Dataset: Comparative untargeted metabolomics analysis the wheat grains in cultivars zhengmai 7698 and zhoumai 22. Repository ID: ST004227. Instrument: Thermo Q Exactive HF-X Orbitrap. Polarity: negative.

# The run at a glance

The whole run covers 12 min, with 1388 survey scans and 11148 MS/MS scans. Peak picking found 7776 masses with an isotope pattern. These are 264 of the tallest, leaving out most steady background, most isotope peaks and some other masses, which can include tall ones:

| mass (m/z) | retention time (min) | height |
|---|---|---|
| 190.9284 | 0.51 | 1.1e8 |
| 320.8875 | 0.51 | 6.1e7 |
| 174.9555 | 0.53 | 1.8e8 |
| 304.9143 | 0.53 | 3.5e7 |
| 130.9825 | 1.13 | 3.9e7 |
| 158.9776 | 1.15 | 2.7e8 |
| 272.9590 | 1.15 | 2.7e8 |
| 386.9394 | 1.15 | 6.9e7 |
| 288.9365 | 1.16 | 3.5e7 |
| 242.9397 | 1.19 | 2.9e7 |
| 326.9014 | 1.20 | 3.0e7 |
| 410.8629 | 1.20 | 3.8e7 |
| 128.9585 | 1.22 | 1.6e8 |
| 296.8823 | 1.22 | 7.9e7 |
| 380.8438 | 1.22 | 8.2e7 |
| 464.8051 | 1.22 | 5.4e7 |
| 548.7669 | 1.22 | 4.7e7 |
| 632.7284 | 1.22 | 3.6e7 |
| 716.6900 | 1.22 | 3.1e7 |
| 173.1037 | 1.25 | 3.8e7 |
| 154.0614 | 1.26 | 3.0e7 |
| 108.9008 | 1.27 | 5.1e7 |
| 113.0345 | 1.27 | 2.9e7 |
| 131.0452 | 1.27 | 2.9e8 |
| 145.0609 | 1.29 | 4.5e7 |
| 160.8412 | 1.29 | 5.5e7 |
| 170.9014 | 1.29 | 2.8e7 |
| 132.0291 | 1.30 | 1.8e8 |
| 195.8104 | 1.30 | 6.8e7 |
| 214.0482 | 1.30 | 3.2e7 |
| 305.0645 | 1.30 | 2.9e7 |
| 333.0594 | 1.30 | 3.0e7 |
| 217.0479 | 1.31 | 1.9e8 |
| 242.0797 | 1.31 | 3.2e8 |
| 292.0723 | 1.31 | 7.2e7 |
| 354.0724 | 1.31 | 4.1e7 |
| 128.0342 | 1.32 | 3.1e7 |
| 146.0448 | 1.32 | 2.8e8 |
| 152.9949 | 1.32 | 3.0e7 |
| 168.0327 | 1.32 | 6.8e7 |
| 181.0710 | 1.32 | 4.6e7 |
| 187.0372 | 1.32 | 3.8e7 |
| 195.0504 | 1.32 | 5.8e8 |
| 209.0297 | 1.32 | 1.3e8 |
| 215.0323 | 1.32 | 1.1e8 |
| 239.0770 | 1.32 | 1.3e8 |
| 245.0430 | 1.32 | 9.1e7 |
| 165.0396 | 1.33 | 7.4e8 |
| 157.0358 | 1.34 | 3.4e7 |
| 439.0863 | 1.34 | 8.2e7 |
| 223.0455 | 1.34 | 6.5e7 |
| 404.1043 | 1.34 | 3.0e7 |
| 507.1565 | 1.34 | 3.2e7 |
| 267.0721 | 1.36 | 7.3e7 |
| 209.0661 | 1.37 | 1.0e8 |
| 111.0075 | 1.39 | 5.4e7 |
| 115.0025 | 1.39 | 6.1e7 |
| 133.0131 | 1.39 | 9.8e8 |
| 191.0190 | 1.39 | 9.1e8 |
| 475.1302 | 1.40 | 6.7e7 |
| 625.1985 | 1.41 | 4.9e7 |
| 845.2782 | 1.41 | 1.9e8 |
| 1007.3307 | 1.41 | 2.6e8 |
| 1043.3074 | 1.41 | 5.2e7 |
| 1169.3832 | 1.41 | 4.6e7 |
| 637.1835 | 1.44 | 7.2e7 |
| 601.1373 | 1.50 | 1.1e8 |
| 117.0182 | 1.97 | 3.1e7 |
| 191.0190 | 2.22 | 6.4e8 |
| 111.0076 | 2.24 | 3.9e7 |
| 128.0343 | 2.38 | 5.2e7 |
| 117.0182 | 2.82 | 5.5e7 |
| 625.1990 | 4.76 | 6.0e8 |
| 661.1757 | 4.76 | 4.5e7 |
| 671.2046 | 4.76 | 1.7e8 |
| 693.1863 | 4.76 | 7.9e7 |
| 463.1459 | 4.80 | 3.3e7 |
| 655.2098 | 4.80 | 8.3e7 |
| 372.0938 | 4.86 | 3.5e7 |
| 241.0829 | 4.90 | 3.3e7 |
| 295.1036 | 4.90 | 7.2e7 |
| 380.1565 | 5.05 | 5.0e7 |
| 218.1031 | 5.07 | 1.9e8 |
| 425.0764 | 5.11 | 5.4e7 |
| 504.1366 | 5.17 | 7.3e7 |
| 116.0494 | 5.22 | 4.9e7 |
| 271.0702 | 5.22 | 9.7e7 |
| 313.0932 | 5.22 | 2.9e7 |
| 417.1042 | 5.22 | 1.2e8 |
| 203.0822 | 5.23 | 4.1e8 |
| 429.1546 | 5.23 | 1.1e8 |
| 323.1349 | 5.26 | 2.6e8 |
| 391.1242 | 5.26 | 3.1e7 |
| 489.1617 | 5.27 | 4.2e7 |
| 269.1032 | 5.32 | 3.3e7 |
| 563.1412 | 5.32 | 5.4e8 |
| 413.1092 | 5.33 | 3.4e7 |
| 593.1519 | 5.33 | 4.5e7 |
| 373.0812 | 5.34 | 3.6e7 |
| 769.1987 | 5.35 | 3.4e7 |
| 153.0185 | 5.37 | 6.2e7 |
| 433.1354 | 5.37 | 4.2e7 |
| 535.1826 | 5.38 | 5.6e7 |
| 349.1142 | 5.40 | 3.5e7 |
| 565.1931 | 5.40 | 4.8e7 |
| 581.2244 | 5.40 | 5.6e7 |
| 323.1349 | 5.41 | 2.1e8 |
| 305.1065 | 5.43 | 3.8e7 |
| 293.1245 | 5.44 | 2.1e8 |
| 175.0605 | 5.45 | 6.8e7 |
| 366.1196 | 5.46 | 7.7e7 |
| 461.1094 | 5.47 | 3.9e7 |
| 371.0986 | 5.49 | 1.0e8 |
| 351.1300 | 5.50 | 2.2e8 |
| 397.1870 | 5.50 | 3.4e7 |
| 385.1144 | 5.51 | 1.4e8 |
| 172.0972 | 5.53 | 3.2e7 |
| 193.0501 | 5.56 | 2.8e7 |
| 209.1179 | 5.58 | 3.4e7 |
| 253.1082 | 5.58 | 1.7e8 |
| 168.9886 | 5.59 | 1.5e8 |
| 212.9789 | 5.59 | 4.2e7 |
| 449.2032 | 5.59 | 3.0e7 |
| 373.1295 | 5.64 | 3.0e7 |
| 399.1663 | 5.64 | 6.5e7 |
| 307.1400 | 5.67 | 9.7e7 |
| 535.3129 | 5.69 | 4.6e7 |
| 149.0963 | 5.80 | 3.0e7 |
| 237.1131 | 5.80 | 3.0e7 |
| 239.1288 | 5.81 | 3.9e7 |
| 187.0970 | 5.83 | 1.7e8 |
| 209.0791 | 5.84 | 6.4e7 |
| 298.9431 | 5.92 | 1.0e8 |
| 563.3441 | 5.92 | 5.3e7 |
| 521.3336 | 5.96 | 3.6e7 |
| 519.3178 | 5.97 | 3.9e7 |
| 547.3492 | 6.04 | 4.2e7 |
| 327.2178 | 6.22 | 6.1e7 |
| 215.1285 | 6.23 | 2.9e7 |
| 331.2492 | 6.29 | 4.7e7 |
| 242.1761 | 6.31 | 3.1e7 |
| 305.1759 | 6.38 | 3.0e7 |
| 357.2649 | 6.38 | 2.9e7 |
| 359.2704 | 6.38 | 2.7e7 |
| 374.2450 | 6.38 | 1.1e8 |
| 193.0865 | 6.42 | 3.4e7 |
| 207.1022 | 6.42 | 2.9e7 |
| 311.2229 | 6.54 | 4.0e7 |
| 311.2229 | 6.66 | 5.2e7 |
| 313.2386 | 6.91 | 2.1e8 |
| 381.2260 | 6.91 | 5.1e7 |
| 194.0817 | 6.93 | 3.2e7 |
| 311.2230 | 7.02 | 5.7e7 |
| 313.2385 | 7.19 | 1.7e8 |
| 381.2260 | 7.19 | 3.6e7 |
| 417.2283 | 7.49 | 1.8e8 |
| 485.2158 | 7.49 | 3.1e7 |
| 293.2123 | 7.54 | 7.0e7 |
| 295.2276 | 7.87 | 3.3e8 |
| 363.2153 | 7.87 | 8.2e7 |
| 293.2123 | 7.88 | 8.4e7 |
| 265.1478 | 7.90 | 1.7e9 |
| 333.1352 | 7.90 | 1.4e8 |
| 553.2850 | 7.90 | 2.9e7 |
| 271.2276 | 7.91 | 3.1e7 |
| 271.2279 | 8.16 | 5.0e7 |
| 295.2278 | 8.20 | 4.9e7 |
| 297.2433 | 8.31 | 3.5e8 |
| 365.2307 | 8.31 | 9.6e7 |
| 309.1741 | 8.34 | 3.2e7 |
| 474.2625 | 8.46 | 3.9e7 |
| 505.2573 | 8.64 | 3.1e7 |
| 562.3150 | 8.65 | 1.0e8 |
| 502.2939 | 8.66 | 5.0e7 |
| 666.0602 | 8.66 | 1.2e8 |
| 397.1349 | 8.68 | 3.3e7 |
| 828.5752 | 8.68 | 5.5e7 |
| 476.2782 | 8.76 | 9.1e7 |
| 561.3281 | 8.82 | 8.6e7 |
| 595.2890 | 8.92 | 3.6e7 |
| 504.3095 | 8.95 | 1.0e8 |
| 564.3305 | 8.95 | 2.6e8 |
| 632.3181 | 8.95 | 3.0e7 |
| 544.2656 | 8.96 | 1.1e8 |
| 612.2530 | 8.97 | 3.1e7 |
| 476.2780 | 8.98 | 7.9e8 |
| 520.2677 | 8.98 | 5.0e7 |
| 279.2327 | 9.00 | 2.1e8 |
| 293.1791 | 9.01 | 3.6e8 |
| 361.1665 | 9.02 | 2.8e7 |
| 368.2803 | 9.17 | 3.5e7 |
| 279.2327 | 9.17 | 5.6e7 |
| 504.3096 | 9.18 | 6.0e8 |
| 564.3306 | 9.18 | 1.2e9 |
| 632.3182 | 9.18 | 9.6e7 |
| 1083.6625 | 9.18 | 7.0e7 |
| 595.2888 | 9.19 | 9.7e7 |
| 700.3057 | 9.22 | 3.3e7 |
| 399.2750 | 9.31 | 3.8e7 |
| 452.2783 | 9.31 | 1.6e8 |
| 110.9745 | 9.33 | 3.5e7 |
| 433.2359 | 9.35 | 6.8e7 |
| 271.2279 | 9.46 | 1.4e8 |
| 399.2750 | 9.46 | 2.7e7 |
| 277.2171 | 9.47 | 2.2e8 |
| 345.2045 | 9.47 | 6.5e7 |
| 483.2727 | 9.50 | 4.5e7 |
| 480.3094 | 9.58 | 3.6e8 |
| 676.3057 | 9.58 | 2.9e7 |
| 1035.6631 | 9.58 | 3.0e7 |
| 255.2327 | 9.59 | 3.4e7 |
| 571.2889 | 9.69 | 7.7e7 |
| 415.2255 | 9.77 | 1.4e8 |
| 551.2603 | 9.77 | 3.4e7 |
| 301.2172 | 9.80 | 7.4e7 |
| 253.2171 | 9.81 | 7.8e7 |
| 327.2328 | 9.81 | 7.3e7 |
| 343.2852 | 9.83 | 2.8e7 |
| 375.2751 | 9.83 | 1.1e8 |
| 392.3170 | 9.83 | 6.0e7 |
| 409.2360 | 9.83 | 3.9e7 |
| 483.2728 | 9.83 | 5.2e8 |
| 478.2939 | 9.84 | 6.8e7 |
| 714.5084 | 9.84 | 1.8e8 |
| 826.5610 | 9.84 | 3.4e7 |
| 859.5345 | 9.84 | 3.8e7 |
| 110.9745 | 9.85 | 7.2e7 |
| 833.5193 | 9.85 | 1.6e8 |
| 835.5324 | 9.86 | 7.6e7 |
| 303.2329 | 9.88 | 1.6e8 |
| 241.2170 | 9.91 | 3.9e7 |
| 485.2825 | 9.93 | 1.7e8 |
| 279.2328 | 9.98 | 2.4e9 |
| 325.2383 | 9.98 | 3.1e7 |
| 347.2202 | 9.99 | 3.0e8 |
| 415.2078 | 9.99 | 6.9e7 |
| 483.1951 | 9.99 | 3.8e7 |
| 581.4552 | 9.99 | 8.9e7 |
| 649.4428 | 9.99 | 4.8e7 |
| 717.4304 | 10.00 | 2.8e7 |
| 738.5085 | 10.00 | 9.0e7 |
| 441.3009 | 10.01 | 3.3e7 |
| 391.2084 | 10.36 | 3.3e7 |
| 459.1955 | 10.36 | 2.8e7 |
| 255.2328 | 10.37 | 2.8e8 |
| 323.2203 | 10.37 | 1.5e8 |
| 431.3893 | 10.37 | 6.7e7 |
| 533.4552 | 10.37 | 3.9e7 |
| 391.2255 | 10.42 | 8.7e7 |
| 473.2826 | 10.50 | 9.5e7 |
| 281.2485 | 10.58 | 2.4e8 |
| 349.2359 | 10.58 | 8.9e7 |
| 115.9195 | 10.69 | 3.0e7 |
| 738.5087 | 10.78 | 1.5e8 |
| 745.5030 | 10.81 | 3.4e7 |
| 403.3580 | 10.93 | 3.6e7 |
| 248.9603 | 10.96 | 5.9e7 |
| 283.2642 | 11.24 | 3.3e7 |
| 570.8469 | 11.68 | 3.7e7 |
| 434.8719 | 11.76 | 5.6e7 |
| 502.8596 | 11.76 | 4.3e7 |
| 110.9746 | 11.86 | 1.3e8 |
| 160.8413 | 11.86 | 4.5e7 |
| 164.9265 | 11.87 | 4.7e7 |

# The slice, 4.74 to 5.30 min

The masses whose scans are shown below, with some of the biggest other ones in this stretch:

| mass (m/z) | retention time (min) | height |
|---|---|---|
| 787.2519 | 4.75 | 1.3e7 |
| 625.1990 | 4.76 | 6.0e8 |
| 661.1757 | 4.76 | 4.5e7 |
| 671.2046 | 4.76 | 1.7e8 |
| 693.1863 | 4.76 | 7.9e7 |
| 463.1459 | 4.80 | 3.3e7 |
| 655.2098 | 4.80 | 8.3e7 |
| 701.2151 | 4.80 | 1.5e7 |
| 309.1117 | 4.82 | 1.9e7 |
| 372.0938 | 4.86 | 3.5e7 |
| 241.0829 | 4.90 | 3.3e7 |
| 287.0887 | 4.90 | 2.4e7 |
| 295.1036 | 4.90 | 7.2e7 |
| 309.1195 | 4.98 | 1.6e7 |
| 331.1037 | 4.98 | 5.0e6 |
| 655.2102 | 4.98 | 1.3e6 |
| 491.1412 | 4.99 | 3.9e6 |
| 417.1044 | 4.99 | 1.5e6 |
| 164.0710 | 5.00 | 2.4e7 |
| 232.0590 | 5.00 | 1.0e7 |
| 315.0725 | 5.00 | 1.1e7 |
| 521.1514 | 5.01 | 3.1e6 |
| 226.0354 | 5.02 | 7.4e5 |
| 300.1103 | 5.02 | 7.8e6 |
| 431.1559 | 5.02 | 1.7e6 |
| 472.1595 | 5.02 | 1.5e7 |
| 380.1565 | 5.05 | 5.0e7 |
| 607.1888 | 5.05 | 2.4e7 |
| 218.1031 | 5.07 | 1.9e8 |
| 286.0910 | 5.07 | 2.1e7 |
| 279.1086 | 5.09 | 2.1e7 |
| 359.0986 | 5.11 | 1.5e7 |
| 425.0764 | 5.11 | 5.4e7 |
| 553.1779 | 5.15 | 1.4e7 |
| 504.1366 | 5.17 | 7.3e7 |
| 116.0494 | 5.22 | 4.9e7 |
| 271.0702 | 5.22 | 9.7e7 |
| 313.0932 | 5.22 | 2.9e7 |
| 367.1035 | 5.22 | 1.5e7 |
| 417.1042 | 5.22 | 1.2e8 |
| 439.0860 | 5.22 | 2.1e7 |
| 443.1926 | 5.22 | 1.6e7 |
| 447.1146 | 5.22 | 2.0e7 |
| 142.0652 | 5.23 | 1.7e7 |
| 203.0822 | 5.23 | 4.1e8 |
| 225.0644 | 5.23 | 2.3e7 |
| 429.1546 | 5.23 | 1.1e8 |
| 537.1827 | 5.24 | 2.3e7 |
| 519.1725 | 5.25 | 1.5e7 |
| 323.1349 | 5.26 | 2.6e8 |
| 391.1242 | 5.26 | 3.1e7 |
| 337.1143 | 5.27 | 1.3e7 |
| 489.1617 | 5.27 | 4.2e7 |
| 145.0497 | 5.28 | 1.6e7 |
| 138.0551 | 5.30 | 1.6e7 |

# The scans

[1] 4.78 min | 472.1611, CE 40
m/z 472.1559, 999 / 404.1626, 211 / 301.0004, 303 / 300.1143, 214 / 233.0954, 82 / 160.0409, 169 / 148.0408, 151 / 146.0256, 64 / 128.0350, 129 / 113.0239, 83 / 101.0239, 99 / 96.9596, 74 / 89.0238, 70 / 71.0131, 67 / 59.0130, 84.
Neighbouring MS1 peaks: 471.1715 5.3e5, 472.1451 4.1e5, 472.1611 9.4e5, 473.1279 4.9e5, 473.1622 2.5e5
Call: Reads as metal adduct ion. Confidence 0.50.

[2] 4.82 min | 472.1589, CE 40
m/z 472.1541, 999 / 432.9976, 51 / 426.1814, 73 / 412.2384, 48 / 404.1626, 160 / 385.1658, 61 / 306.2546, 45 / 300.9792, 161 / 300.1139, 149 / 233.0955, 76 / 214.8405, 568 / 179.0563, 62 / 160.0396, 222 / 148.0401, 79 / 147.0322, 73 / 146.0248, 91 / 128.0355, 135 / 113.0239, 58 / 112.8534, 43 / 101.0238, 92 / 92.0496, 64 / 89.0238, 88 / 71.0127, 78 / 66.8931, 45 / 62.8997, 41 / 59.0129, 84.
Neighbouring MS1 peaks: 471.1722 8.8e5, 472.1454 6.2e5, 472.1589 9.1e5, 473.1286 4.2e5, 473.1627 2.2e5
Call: No confident match or formula.

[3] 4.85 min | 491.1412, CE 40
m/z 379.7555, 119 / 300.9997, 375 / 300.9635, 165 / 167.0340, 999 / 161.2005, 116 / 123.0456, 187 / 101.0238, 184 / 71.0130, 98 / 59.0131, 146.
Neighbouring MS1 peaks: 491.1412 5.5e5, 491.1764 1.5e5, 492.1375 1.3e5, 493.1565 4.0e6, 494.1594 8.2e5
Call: Best ion formula, uncertain: C20H27O14-. A better scan would help confirm this. Confidence 0.83.
Assigned peaks:
  59.0131 C2H3O2-
  71.0130 C3H3O2-
  101.0238 C4H5O3-
  167.0340 C8H7O4-

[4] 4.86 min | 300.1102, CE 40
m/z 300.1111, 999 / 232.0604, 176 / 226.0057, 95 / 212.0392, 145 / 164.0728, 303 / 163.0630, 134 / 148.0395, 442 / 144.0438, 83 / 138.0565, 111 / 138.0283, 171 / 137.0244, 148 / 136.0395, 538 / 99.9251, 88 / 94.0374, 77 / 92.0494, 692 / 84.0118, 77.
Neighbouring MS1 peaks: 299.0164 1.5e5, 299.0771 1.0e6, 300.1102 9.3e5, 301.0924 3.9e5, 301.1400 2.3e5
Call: Neutral losses: C6H10O5 to 138.0565.

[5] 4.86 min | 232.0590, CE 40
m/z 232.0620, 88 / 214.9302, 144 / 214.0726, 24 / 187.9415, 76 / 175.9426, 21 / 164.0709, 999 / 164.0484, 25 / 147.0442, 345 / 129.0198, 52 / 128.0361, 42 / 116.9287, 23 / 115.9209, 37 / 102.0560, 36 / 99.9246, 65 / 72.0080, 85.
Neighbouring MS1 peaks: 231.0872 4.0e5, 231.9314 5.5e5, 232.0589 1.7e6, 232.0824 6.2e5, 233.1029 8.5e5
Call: [M-H+HCOONa]- of C9H11NO2, probably Phenylalanine, NC(Cc1ccccc1)C(=O)O. Another ion of the same compound would help confirm this. Confidence 0.87.
Assigned peaks:
  72.0080 C2H2NO2- (loss of C8H9NaO2)
  147.0442 C9H7O2- (loss of CH4NNaO2)
  164.0709 C9H10NO2- (loss of CHNaO2)

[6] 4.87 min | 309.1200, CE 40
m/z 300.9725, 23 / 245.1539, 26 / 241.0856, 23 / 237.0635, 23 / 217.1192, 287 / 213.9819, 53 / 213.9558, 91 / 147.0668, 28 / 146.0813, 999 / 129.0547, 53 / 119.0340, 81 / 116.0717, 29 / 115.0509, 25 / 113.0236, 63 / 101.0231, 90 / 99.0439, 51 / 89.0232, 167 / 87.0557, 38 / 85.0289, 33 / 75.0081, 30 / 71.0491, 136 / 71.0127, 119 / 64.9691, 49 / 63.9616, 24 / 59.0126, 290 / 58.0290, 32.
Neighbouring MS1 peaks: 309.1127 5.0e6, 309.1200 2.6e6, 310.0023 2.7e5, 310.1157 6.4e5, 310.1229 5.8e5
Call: Candidate ion formulas, none certain: C13H17N4O5- 0.17. The spectrum may be mixed.

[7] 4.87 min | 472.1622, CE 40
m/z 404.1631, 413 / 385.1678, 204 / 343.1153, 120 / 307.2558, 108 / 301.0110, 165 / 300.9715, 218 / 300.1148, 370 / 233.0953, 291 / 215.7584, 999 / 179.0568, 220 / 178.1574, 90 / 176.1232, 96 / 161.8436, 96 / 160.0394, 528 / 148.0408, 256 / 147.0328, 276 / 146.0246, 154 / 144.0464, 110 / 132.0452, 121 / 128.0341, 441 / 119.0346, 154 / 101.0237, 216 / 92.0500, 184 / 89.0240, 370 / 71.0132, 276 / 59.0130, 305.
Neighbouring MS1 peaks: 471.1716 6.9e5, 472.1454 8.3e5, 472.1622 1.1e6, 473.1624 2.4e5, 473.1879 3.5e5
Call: Not annotated.

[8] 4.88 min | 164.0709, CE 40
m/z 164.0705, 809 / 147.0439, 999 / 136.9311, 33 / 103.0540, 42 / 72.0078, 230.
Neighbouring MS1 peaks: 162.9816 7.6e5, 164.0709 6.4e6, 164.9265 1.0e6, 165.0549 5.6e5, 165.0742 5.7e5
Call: Comes out with scan 5, and the two masses fit one molecule, C9H11NO2, as [M-H+HCOONa]- there and [M-H]- here. Best structure, with high confidence: Phenylalanine, NC(Cc1ccccc1)C(=O)O (C9H11NO2, [M-H]-). Confidence 0.97. Class: Carboxylic acids and derivatives.
Chance of each structure for C9H11NO2 [M-H]-:
  Phenylalanine, NC(Cc1ccccc1)C(=O)O, p=0.97
  other, p=0.03
Assigned peaks:
  72.0078 C2H2NO2- (loss of C7H8)
  103.0540 C8H7- (loss of CH3NO2)
  147.0439 C9H7O2- (loss of NH3)
  164.0705 precursor

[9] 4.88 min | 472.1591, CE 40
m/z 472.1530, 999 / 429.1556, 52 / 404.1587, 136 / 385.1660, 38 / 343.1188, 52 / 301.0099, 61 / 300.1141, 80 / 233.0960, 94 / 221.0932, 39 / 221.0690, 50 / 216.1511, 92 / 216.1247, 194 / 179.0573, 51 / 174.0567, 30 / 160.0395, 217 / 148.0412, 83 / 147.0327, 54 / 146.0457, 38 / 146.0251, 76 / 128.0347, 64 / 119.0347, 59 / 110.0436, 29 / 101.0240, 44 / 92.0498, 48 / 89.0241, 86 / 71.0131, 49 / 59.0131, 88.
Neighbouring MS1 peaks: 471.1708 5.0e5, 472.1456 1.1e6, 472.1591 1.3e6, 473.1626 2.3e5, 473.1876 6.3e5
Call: Unknown.

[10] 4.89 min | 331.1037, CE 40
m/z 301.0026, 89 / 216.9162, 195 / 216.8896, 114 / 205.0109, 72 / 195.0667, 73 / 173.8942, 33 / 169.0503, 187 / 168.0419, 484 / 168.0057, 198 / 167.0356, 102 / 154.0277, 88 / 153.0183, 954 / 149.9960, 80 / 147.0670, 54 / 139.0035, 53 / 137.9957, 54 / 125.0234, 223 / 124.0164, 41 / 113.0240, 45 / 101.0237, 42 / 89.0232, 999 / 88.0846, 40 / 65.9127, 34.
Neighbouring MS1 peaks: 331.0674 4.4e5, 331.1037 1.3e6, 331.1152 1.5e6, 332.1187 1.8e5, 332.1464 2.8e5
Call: Best ion formula, uncertain: C14H19O9-. Confidence 0.67. The spectrum may be mixed.
Assigned peaks:
  89.0232 C3H5O3-
  101.0237 C4H5O3-
  113.0240 C5H5O3-
  125.0234 C6H5O3-
  153.0183 C7H5O4- (loss of C7H14O5)
  168.0057 C7H4O5-•
  168.0419 C8H8O4-•
  169.0503 C8H9O4- (loss of C6H10O5)

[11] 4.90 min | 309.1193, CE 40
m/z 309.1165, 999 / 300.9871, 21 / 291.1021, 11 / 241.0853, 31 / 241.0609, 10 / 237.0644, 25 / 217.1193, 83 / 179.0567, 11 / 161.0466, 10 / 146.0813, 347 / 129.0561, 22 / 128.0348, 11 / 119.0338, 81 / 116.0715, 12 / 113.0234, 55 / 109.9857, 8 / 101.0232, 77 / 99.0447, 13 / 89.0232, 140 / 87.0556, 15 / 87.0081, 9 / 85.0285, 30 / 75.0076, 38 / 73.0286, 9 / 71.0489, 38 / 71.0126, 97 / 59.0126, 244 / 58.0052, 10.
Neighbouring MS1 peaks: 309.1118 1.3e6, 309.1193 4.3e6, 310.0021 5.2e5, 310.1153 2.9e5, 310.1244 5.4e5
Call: C12H21O9-; most likely C12H22O9 as [M-H]-. No structure assigned. A better scan would help confirm this. Confidence 0.92.
Assigned peaks:
  59.0126 C2H3O2-
  71.0126 C3H3O2-
  71.0489 C4H7O-
  75.0076 C2H3O3-
  85.0285 C4H5O2-
  89.0232 C3H5O3-
  101.0232 C4H5O3-
  113.0234 C5H5O3- (loss of C7H16O6)
  119.0338 C4H7O4- (loss of C8H14O5)
  309.1165 precursor

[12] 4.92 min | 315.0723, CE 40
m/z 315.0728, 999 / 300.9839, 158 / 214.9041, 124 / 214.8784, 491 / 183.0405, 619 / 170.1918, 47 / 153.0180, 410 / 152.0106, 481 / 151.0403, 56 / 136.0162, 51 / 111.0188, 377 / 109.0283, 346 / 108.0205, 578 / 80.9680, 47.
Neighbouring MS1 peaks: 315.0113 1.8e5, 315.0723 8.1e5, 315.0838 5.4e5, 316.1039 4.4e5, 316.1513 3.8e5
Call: Neutral losses: C6H10O5 to 153.0180. The spectrum may be mixed.

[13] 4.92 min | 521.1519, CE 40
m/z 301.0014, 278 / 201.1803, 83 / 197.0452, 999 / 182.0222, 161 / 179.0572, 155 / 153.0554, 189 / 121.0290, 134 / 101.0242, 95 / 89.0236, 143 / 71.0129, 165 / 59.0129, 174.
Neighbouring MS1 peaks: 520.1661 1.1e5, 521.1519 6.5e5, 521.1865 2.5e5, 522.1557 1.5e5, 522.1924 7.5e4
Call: Composition C21H29O15-; not identified further. Confidence 0.99.
Assigned peaks:
  59.0129 C2H3O2-
  71.0129 C3H3O2-
  89.0236 C3H5O3-
  101.0242 C4H5O3-
  121.0290 C7H5O2-
  153.0554 C8H9O3-
  197.0452 C9H9O5-

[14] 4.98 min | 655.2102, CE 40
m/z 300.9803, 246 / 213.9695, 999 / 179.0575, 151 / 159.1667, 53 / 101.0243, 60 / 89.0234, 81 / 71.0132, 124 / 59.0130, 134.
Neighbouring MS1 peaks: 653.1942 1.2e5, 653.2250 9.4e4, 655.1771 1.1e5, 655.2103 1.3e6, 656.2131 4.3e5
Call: Best ion formula, uncertain: C26H39O19-. A better scan would help confirm this. Much of the strong signal is not assigned to this ion.

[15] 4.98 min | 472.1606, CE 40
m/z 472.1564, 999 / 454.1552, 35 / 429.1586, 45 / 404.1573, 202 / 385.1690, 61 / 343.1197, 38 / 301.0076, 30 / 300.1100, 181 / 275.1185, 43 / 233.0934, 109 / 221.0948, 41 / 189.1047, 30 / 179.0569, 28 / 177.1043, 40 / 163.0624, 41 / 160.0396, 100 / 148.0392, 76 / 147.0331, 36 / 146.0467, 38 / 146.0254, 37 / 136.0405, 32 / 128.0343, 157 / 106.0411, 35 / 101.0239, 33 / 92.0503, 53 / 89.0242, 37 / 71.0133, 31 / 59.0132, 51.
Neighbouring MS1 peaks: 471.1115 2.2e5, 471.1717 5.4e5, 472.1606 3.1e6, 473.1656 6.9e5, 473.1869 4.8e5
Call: Unassigned.

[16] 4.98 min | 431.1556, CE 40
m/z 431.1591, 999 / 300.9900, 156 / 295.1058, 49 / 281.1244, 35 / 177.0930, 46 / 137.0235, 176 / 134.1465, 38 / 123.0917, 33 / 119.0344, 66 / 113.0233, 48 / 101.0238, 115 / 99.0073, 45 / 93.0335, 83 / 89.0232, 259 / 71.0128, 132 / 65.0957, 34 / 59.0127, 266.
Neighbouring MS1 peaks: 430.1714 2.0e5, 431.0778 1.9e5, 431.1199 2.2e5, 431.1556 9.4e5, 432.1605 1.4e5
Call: Unassigned.

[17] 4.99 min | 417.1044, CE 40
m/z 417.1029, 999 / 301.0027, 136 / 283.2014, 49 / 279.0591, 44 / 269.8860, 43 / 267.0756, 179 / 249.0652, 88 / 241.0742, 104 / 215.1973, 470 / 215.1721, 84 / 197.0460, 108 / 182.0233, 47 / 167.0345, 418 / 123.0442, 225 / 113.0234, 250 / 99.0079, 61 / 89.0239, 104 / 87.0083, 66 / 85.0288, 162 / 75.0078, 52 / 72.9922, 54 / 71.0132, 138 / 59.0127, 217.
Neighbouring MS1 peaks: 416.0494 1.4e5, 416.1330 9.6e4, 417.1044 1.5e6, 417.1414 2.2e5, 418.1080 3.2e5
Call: Composition C17H21O12-; not identified further. Confidence 0.95.
Assigned peaks:
  59.0127 C2H3O2-
  71.0132 C3H3O2-
  72.9922 C2HO3-
  75.0078 C2H3O3-
  85.0288 C4H5O2-
  87.0083 C3H3O3-
  89.0239 C3H5O3-
  99.0079 C4H3O3-
  113.0234 C5H5O3-
  123.0442 C7H7O2-
  167.0345 C8H7O4-
  417.1029 precursor

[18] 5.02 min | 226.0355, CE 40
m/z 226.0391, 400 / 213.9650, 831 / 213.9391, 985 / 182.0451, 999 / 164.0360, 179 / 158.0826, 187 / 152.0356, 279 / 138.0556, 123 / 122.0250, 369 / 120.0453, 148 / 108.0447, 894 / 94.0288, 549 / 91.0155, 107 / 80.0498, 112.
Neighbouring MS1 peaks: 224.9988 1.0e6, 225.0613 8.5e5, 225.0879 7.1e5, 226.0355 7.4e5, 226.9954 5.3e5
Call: Composition C9H8NO6-; not identified further.

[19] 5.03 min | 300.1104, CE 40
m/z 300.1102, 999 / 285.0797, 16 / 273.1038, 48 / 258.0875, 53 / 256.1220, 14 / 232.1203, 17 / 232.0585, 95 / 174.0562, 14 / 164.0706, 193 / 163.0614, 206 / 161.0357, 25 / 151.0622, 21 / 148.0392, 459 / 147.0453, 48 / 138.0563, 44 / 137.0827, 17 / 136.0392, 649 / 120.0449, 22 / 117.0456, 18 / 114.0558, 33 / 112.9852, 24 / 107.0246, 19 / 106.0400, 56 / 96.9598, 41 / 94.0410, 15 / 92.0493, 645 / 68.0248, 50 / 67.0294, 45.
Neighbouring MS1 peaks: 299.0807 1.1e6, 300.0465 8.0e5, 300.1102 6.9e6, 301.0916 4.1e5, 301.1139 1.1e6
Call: Unknown.

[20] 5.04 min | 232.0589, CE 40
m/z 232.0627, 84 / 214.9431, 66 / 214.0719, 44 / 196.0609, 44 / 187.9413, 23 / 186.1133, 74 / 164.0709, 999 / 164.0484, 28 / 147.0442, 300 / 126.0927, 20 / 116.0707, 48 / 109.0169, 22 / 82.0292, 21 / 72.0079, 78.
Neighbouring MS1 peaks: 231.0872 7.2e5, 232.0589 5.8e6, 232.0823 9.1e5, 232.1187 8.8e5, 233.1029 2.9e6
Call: [M-H+HCOONa]- of C9H11NO2, probably Phenylalanine, NC(Cc1ccccc1)C(=O)O. Another ion of the same compound would help confirm this. Confidence 0.86.
Assigned peaks:
  72.0079 C2H2NO2- (loss of C8H9NaO2)
  147.0442 C9H7O2- (loss of CH4NNaO2)
  164.0709 C9H10NO2- (loss of CHNaO2)
  196.0609 C9H10NO4- (loss of CHNa)

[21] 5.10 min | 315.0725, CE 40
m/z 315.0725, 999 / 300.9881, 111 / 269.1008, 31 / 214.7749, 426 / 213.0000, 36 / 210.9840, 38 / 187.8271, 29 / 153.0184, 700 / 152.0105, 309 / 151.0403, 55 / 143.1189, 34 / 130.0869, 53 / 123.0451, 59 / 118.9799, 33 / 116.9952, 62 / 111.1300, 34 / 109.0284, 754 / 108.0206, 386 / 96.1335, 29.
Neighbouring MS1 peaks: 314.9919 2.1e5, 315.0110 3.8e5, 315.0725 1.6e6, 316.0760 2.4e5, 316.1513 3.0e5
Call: Neutral losses: C6H10O5 to 153.0184.

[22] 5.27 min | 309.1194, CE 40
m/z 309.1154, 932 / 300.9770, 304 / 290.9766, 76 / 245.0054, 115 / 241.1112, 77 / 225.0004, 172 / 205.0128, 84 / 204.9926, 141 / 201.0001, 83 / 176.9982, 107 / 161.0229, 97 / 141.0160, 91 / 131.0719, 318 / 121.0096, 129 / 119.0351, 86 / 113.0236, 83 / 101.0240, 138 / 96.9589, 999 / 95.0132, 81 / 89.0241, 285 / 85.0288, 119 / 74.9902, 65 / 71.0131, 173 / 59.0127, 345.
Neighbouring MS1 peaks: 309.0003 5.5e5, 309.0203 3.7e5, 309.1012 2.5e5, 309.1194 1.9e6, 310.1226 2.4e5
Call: Best ion formula, uncertain: C12H21O9-.

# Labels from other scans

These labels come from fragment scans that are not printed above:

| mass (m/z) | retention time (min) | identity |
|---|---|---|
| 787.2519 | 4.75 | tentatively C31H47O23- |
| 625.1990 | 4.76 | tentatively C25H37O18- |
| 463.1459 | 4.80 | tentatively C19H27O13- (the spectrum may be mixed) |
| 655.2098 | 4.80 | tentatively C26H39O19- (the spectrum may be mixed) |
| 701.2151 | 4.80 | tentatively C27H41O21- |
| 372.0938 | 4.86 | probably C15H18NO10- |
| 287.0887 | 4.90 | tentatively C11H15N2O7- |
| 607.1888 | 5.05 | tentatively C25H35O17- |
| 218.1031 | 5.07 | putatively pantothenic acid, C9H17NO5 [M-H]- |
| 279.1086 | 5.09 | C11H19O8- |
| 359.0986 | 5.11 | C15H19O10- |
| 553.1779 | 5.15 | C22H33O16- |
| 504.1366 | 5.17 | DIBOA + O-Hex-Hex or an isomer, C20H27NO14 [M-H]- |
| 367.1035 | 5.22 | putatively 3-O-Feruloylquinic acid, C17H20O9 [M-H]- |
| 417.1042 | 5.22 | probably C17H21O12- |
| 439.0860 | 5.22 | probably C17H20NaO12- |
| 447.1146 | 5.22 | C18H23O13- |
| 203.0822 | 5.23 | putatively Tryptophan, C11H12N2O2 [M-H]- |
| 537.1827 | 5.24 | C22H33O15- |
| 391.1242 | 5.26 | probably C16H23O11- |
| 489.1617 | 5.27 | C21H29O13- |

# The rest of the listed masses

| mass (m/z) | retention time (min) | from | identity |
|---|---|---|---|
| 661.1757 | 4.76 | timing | probably [M+Cl]- of the molecule that gives 625.1990 (tentatively C25H38O18) |
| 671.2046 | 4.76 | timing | probably [M+HCOO]- of the molecule that gives 625.1990 (tentatively C25H38O18) |
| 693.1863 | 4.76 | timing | probably [M-H+HCOONa]- of the molecule that gives 625.1990 (tentatively C25H38O18) |
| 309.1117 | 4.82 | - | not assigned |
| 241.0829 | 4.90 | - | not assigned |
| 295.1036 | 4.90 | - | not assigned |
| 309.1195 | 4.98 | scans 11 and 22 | probably C12H22O9 [M-H]- |
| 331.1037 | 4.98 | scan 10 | tentatively C14H19O9- (the spectrum may be mixed) |
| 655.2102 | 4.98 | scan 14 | tentatively C26H39O19- (the spectrum may be mixed) |
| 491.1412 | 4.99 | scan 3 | tentatively C20H27O14- |
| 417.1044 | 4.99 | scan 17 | C17H21O12- |
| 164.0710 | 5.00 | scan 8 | Phenylalanine, C9H11NO2 [M-H]- |
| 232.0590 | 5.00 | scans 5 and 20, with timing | probably [M-H+HCOONa]- of the molecule that gives 164.0710 (Phenylalanine) |
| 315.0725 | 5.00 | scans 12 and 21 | not assigned |
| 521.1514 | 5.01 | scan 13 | C21H29O15- |
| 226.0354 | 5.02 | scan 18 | probably C9H8NO6- |
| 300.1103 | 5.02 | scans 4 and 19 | not assigned |
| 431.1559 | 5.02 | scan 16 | not assigned |
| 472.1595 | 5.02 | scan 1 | probably a metal adduct ion |
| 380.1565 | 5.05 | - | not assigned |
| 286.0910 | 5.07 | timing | probably [M-H+HCOONa]- of the molecule that gives 218.1031 (putatively pantothenic acid) |
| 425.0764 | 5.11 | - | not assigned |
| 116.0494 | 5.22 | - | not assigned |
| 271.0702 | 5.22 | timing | probably [M-H+HCOONa]- of the molecule that gives 203.0822 (putatively Tryptophan) |
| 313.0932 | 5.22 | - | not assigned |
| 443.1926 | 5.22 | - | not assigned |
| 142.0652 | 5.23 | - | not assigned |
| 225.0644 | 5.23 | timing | probably [M+Na-2H]- of the molecule that gives 203.0822 (putatively Tryptophan) |
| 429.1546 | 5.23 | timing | probably [2M+Na-2H]- of the molecule that gives 203.0822 (putatively Tryptophan) |
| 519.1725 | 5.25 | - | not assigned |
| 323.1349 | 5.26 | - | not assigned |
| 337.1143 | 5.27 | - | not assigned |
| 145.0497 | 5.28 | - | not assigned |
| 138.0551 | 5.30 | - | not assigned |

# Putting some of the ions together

- At 4.76 min, 4 masses probably come from one molecule, C25H38O18: 625.1990 [M-H]-, 671.2046 [M+HCOO]-, 661.1757 [M+Cl]- and 693.1863 [M-H+HCOONa]-.
- At 5.00 min, 2 masses probably come from one molecule, Phenylalanine (C9H11NO2): 164.0710 [M-H]- and 232.0590 [M-H+HCOONa]-.
- At 5.07 min, 2 masses probably come from one molecule, putatively pantothenic acid (C9H17NO5): 218.1031 [M-H]- and 286.0910 [M-H+HCOONa]-.
- At 5.23 min, 4 masses probably come from one molecule, putatively Tryptophan (C11H12N2O2): 203.0822 [M-H]-, 225.0644 [M+Na-2H]-, 271.0702 [M-H+HCOONa]- and 429.1546 [2M+Na-2H]-.